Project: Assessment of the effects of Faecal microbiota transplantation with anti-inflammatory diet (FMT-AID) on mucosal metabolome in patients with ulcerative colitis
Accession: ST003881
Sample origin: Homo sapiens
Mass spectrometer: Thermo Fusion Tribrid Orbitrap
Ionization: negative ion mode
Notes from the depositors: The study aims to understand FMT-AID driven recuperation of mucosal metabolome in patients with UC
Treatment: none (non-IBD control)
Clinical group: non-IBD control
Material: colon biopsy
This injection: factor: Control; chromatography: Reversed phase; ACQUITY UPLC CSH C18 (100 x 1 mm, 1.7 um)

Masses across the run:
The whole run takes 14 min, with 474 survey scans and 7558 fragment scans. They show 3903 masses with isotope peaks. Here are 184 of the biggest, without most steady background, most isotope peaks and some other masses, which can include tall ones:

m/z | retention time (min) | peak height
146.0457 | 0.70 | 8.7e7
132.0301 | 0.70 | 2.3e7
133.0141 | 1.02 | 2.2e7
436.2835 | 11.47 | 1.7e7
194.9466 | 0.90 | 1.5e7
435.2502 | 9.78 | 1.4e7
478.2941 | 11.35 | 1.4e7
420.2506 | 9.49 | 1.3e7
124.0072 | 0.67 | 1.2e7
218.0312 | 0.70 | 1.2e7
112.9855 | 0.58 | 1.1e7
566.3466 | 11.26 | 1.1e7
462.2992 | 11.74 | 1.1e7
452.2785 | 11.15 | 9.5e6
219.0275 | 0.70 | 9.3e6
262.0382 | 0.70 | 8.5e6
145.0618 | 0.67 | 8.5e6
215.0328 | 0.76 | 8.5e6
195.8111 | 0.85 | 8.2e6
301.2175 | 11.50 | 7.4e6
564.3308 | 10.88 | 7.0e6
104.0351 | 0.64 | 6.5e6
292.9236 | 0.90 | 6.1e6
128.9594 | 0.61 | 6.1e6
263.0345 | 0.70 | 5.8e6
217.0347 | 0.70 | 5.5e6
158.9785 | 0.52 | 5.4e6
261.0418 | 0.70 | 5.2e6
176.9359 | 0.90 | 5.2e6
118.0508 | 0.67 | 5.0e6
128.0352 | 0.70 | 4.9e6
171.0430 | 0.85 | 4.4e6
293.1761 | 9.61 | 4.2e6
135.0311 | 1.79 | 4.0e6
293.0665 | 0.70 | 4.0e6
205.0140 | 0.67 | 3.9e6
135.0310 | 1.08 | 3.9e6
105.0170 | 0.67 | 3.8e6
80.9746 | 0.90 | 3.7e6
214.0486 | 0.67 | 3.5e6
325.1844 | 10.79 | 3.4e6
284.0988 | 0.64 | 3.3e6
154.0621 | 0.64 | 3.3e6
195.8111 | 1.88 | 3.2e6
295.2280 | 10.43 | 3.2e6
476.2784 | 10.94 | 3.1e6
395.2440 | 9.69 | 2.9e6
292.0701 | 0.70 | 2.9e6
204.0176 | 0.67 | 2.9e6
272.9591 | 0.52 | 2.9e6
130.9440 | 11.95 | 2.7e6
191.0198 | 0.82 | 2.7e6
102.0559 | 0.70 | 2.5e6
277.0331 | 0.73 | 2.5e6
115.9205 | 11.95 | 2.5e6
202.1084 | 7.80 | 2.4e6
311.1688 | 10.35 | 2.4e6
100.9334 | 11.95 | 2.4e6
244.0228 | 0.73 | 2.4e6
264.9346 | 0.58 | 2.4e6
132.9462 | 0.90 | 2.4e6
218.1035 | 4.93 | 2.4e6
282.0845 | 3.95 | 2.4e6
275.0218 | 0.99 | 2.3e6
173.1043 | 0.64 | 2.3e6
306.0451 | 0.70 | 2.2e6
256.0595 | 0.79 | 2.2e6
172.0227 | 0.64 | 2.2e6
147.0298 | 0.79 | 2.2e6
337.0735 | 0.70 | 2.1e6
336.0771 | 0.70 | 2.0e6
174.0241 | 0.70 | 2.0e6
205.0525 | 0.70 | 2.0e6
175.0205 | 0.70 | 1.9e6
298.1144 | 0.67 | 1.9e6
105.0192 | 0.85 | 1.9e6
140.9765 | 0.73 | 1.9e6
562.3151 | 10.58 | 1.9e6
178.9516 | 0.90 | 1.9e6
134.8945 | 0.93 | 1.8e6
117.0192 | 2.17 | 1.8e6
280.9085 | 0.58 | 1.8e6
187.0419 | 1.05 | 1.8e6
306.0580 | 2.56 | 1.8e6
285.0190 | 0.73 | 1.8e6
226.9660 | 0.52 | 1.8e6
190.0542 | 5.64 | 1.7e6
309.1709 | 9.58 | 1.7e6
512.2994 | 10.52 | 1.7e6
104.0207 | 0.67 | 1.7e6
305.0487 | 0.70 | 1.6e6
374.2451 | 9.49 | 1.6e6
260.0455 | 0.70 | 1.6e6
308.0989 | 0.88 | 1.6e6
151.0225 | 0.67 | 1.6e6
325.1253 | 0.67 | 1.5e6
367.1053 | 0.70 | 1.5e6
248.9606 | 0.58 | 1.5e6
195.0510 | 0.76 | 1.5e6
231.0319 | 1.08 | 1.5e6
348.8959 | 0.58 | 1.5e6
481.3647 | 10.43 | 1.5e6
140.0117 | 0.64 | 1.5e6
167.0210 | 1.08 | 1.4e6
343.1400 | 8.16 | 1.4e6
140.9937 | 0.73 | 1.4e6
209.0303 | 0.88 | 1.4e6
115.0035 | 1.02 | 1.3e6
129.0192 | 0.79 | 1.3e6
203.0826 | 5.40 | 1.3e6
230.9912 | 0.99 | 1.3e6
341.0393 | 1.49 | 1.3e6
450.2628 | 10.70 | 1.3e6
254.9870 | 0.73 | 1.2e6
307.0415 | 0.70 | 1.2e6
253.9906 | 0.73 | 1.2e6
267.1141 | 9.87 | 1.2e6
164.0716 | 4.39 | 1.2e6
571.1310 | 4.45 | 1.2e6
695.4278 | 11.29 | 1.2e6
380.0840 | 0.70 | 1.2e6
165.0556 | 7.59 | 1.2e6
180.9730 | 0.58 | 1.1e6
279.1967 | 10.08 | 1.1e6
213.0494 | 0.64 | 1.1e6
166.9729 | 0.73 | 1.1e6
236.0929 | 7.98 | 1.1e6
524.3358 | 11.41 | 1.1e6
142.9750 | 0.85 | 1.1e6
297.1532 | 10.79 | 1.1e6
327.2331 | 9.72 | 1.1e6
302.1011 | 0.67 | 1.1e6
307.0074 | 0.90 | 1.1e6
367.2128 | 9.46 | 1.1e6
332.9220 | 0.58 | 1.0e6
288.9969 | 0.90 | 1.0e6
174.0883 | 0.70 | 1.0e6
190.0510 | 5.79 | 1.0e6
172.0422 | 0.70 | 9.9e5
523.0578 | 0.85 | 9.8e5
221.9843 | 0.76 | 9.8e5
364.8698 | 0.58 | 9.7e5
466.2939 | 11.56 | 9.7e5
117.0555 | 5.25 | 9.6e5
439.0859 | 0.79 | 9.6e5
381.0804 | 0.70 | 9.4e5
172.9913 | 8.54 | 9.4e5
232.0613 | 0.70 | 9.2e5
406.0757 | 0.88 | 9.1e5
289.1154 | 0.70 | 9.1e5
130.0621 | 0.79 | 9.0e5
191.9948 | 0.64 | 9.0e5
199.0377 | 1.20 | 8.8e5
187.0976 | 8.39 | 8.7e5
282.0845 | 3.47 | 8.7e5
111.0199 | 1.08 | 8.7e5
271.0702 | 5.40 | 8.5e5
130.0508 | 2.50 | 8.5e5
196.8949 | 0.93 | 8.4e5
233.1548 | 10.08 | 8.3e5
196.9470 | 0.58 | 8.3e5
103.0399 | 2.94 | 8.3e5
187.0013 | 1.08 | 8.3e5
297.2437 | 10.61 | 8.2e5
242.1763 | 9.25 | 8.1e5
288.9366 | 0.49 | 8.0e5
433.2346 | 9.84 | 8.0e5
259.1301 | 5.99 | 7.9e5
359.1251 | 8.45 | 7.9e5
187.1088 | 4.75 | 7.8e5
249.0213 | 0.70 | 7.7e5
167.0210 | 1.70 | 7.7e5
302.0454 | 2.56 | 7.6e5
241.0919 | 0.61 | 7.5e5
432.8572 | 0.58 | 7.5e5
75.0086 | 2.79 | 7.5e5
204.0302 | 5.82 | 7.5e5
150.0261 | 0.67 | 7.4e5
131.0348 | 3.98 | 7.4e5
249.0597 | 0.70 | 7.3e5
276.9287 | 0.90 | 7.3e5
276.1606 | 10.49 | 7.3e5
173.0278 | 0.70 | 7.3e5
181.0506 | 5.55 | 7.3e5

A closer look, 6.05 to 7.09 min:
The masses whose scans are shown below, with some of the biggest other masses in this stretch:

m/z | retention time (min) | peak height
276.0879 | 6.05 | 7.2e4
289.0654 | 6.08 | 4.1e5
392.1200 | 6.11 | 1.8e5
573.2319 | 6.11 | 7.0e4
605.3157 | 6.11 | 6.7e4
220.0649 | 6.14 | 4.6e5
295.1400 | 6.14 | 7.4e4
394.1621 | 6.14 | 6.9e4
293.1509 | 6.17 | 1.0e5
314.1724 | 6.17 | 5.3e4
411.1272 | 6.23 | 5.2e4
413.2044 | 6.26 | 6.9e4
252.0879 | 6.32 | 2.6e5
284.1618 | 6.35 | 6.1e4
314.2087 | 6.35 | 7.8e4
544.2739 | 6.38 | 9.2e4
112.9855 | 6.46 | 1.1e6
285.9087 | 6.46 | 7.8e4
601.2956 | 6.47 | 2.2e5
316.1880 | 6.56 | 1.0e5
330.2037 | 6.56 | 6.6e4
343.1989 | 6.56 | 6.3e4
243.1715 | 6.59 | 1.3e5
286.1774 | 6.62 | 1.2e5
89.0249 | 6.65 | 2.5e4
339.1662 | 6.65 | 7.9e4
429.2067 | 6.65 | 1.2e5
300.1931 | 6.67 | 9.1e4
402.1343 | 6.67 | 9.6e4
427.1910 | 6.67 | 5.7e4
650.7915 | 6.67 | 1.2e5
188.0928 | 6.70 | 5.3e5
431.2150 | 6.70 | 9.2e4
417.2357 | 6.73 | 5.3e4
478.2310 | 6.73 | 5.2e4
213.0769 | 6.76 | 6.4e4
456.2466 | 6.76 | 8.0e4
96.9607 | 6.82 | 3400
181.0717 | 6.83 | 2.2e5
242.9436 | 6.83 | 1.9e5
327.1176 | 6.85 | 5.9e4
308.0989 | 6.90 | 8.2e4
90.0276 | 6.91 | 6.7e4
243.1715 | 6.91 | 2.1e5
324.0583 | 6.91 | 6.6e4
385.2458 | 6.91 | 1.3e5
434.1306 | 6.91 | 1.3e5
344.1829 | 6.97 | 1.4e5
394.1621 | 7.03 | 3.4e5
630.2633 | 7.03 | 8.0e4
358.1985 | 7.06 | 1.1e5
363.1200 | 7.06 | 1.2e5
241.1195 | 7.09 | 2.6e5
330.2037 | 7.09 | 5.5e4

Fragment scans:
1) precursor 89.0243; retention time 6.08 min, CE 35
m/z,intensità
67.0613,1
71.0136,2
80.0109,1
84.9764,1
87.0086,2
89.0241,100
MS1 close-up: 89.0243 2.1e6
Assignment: Likely formula C3H6O3 ([M-H]-, ion C3H5O3-).

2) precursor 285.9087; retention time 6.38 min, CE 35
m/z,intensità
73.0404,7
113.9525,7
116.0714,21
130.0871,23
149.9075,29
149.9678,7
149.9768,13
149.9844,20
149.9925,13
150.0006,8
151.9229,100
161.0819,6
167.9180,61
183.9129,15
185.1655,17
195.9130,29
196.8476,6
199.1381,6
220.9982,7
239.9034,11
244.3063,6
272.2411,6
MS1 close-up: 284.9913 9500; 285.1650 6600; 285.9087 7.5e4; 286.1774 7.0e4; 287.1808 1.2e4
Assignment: Likely inorganic or metal-containing ion. Estimated probability 0.80. The spectrum may be mixed.

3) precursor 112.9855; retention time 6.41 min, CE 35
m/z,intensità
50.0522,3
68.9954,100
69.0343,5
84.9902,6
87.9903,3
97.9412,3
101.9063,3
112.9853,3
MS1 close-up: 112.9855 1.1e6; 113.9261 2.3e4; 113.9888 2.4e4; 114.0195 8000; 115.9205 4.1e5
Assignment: Fragment formulas: 84.9902 CF3O-, 68.9954 CF3-. Likely Trifluoroacetic acid, O=C(O)C(F)(F)F (C2HF3O2, [M-H]-). Estimated probability 0.81. Likely class: Carboxylic acids and derivatives.
Possible structures for C2HF3O2 [M-H]- (probability): Trifluoroacetic acid, O=C(O)C(F)(F)F 0.81; not listed 0.19

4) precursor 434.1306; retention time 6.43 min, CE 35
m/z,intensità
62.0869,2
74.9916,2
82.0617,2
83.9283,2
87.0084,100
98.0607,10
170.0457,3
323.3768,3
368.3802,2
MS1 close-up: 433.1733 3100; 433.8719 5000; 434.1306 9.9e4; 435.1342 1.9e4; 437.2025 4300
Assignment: Assigned ions: 98.0607 C5H8NO-, 87.0084 C3H3O3-. Best ion formula, uncertain: C17H24NO12-. Estimated probability 0.72.
Possible structures for C17H25NO12 [M-H]- (probability): CC(=O)NC1C(O)CC(O)(C(=O)O)OC1C(OC(C)=O)C(COC(C)=O)OC(C)=O 0.33; not listed 0.67

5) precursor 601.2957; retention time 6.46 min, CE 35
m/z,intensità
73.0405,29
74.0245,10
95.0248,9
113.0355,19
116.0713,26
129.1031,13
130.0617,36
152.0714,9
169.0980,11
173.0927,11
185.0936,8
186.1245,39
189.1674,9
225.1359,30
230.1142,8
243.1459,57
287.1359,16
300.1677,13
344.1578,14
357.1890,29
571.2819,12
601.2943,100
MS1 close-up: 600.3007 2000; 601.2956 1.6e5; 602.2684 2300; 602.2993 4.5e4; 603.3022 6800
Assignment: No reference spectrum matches. No formula scored well.

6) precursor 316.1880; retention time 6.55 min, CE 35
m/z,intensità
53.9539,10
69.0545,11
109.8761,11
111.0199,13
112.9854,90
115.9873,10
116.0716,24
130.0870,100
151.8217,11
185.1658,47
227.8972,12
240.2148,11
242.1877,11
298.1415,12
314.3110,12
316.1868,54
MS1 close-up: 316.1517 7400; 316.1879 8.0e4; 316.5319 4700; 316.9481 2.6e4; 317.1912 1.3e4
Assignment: Assigned product ions: 242.1877 C12H24N3O2-, 185.1658 C10H21N2O-, 130.0870 C6H12NO2-, 116.0716 C5H10NO2-, 111.0199 C4H3N2O2-. Best ion formula, uncertain: C14H26N3O5-. Estimated probability 0.61.
Possible structures for C14H27N3O5 [M-H]- (probability): Ser-Val-Leu, CC(C)CC(NC(=O)C(NC(=O)C(N)CO)C(C)C)C(=O)O 0.16; Ser-Val-Ile, CCC(C)C(NC(=O)C(NC(=O)C(N)CO)C(C)C)C(=O)O 0.09; not listed 0.75

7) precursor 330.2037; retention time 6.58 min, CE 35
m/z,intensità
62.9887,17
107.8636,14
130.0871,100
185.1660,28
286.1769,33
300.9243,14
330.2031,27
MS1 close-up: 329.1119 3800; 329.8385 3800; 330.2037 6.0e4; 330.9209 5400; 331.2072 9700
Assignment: Assigned product ions: 286.1769 C13H24N3O4-, 185.1660 C10H21N2O-, 130.0871 C6H12NO2-. Composition C15H28N3O5-; not identified further. Estimated probability 0.93.
Possible structures for C15H29N3O5 [M-H]- (probability): Thr-Val-Leu, CC(C)CC(NC(=O)C(NC(=O)C(N)C(C)O)C(C)C)C(=O)O 0.42; Thr-Val-Ile, CCC(C)C(NC(=O)C(NC(=O)C(N)C(C)O)C(C)C)C(=O)O 0.09; Val-Thr-Leu, CC(C)CC(NC(=O)C(NC(=O)C(N)C(C)C)C(C)O)C(=O)O 0.08; Ser-Ile-Ile, CCC(C)C(NC(=O)C(NC(=O)C(N)CO)C(C)CC)C(=O)O 0.04; Val-Thr-Ile, CCC(C)C(NC(=O)C(NC(=O)C(N)C(C)C)C(C)O)C(=O)O 0.04; not listed 0.33

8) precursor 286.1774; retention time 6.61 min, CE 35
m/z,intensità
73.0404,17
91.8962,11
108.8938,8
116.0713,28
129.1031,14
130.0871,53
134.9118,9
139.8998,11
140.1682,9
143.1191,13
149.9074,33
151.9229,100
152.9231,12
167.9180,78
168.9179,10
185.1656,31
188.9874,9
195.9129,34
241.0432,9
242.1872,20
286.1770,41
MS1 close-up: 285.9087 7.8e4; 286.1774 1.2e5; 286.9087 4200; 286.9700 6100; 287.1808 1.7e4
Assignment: Best ion formula, uncertain: C13H24N3O4-. The call may need more than this one scan. Some main peaks are unassigned, so the spectrum may be mixed.

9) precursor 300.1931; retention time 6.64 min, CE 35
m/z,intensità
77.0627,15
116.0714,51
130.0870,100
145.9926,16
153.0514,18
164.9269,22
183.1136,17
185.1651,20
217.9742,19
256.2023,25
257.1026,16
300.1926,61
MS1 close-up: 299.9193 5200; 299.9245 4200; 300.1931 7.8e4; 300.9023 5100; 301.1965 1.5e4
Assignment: Fragment formulas: 130.0870 C6H12NO2-, 116.0714 C5H10NO2-. Best ion formula, uncertain: C14H26N3O4-. Estimated probability 0.63.
Possible structures for C14H27N3O4 [M-H]- (probability): Ala-Val-Leu, CC(C)CC(NC(=O)C(NC(=O)C(C)N)C(C)C)C(=O)O 0.20; Ile-Gly-Ile, CCC(C)C(N)C(=O)NCC(=O)NC(C(=O)O)C(C)CC 0.05; Gly-Ile-Ile, CCC(C)C(NC(=O)C(NC(=O)CN)C(C)CC)C(=O)O 0.04; Ala-Val-Ile, CCC(C)C(NC(=O)C(NC(=O)C(C)N)C(C)C)C(=O)O 0.03; not listed 0.68

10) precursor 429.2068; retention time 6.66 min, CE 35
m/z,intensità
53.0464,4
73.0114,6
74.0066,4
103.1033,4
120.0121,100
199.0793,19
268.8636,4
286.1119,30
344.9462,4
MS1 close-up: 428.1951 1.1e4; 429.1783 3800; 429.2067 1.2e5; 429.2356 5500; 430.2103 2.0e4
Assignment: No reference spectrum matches. Candidate ion formulas, none certain: C20H33N2O6S- 0.87. If right, neutral C20H34N2O6S, [M-H]-. If C20H33N2O6S-: fragment formulas: 286.1119 C13H20NO4S-, 199.0793 C10H15O2S-, 120.0121 C3H6NO2S-, 74.0066 C2H4NS-, 73.0114 C3H5S-.

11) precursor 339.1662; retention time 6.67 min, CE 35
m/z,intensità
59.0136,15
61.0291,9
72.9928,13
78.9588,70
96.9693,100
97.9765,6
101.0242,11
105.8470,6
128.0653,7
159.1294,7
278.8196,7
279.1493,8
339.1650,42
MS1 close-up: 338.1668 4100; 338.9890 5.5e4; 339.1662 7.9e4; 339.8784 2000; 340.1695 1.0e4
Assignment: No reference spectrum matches. No formula scored well.

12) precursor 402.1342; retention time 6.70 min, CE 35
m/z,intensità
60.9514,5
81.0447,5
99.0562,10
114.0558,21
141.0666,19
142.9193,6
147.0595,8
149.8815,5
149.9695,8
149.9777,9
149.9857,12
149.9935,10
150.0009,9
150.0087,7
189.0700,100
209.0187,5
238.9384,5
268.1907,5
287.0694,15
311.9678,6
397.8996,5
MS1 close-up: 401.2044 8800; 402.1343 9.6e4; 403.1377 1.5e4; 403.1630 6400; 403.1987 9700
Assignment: Fragments: 287.0694 C11H15N2O5S-, 149.9857 C3H4NO4S-, 141.0666 C6H9N2O2-, 114.0558 C5H8NO2-. Likely formula C16H25N3O7S ([M-H]-, ion C16H24N3O7S-). Estimated probability 0.94. Likely class: Carboxylic acids and derivatives.
Possible structures for C16H25N3O7S [M-H]- (probability): CSCCC(NC(C)=O)C(=O)NC(CC(=O)O)C(=O)N1CCCC1C(=O)O (in silico) 0.23; not listed 0.77

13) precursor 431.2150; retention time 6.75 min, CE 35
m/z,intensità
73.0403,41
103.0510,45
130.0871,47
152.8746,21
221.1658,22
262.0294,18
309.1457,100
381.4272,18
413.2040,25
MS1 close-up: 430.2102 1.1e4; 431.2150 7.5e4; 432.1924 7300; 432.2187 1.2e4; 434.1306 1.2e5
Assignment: Peaks explained: 309.1457 C15H21N2O5-, 130.0871 C6H12NO2-, 103.0510 C3H7N2O2-. Best ion formula, uncertain: C18H31N4O8-. Estimated probability 0.74.

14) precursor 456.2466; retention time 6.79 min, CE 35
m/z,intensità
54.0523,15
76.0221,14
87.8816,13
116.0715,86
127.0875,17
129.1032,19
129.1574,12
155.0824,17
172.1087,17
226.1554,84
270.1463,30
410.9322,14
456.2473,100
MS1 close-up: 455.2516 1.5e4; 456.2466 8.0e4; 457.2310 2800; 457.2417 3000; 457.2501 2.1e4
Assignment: Fragments: 226.1554 C11H20N3O2-, 129.1032 C6H13N2O-, 116.0715 C5H10NO2-. Likely formula C20H35N5O7 ([M-H]-, ion C20H34N5O7-). Estimated probability 0.96.

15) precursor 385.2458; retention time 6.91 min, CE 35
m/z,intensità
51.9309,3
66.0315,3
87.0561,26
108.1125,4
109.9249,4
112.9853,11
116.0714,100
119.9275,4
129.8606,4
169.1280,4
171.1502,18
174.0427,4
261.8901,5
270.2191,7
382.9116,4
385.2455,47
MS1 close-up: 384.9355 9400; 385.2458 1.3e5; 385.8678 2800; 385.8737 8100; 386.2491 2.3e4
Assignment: Assigned ions: 171.1502 C9H19N2O-, 116.0714 C5H10NO2-, 87.0561 C3H7N2O-. Likely formula C18H34N4O5 ([M-H]-, ion C18H33N4O5-). Estimated probability 0.98. Likely class: Polypeptides.
Possible structures for C18H34N4O5 [M-H]- (probability): CC(N)C(=O)NC(C(=O)NC(C(=O)NC(C(=O)O)C(C)C)C(C)C)C(C)C (in silico) 0.22; not listed 0.78

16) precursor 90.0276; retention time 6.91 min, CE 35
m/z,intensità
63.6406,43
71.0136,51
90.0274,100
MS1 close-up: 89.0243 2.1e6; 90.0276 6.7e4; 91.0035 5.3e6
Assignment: Best ion formula, uncertain: C3H5O3-. What was isolated is the M+1 isotope of that ion. Estimated probability 0.75.

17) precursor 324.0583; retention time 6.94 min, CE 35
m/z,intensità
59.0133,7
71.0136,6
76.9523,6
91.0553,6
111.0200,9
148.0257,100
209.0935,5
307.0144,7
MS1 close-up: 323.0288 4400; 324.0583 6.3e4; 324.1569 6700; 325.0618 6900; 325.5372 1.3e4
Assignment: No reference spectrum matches. Candidate ion formulas, none certain: C11H18NO6S2- 0.62. If right, neutral C11H19NO6S2, [M-H]-. If C11H18NO6S2-: fragments: 76.9523 CHS2-, 71.0136 C3H3O2-, 59.0133 C2H3O2-. Losses from the precursor: C6H8O6 to 148.0257.

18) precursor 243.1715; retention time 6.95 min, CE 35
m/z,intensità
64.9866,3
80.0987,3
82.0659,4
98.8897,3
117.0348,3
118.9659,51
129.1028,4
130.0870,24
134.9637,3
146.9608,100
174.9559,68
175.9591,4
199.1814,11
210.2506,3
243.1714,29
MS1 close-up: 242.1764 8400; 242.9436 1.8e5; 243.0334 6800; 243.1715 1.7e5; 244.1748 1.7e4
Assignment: Fragment formulas: 199.1814 C11H23N2O-, 130.0870 C6H12NO2-, 129.1028 C6H13N2O-, 82.0659 C5H8N-. Best ion formula, uncertain: C12H23N2O3-. Some main peaks are unassigned, so the spectrum may be mixed. The spectrum may be mixed.

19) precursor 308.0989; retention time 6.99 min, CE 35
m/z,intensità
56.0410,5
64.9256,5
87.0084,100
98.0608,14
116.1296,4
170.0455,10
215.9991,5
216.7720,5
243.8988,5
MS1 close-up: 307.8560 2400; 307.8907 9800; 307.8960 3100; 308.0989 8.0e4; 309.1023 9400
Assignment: Fragment formulas: 170.0455 C7H8NO4-, 98.0608 C5H8NO-, 87.0084 C3H3O3-. Tentatively N-acetylneuraminate, CC(=O)NC1C(O)CC(O)(C(=O)O)OC1C(O)C(O)CO (C11H19NO9, [M-H]-). Estimated probability 0.52. Likely class: Organooxygen compounds.
Possible structures for C11H19NO9 [M-H]- (probability): N-acetylneuraminate, CC(=O)NC1C(O)CC(O)(C(=O)O)OC1C(O)C(O)CO 0.52; Aceneuramic acid, CC(=O)NC(C(O)CC(=O)C(=O)O)C(O)C(O)C(O)CO 0.08; not listed 0.40

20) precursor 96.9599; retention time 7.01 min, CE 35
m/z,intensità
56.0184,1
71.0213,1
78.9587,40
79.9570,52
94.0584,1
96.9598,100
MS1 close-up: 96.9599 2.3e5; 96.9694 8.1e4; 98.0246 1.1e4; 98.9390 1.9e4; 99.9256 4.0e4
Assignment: Likely inorganic or metal-containing ion. Estimated probability 0.65.

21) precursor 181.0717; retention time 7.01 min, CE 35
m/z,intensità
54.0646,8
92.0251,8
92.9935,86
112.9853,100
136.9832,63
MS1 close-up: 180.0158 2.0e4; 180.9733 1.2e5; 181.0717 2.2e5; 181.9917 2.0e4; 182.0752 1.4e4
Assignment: Best ion formula, uncertain: C6H13O6-. Some main peaks are unassigned, so the spectrum may be mixed.

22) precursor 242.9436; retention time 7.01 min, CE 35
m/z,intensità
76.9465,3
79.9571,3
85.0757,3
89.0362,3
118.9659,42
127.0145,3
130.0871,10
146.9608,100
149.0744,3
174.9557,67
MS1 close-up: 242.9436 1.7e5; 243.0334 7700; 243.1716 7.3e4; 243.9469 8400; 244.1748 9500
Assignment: Likely inorganic or metal-containing ion. A better scan would help confirm this. Estimated probability 0.78.

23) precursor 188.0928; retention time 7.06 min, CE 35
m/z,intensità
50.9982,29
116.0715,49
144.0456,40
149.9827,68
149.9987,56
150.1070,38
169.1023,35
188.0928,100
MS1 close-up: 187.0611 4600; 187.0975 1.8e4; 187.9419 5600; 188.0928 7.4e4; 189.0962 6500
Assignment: Best ion formula, uncertain: C8H14NO4-. Some main peaks are unassigned, so the spectrum may be mixed.

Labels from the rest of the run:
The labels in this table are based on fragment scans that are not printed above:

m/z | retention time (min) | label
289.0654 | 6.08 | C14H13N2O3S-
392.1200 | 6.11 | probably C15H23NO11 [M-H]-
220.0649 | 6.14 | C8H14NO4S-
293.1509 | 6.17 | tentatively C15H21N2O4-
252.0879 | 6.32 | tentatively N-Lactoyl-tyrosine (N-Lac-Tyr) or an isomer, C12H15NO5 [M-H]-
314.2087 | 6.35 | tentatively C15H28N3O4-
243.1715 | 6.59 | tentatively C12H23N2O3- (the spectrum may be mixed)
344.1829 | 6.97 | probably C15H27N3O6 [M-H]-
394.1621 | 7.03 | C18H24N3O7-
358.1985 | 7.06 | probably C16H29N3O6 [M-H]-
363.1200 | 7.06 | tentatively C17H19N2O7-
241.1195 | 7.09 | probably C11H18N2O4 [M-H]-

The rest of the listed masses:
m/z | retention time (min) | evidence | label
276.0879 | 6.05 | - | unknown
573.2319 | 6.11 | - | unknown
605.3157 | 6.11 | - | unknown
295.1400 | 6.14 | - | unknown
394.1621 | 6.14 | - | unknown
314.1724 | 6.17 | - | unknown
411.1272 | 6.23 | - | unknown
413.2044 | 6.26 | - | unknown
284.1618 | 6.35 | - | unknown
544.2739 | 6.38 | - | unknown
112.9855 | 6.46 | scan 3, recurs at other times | likely Trifluoroacetic acid, C2HF3O2 [M-H]-, usually a lab contaminant (perhaps background, or a peak's tail)
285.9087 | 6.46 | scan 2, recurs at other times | probably an inorganic or metal-containing ion (perhaps background, or a peak's tail)
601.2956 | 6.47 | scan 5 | unknown
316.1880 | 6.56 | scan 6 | tentatively C14H26N3O5-
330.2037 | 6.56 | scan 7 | C15H28N3O5-
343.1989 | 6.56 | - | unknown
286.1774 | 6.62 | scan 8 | tentatively C13H24N3O4- (the spectrum may be mixed)
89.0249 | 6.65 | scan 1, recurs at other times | probably C3H6O3 [M-H]- (perhaps background, or a peak's tail)
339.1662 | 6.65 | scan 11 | unknown
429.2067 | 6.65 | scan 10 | unknown
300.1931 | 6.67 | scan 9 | tentatively C14H26N3O4-
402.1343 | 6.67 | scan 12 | probably C16H25N3O7S [M-H]-
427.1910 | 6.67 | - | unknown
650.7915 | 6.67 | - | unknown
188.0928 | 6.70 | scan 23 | tentatively C8H14NO4- (the spectrum may be mixed)
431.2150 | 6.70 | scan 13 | tentatively C18H31N4O8-
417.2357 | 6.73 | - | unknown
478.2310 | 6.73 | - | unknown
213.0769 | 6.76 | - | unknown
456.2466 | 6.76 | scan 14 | probably C20H35N5O7 [M-H]-
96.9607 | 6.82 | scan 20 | probably an inorganic or metal-containing ion
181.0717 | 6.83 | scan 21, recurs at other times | tentatively C6H13O6- (the spectrum may be mixed) (perhaps background, or a peak's tail)
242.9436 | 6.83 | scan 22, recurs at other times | probably an inorganic or metal-containing ion (perhaps background, or a peak's tail)
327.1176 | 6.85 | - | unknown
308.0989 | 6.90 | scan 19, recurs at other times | tentatively N-acetylneuraminate, C11H19NO9 [M-H]- (perhaps background, or a peak's tail)
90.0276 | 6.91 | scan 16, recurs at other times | perhaps an isotope peak of C3H5O3- (perhaps background, or a peak's tail)
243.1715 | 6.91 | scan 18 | tentatively C12H23N2O3- (the spectrum may be mixed)
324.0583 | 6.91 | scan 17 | unknown
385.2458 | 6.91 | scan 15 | probably C18H34N4O5 [M-H]-
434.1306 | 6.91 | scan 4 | tentatively C17H24NO12-
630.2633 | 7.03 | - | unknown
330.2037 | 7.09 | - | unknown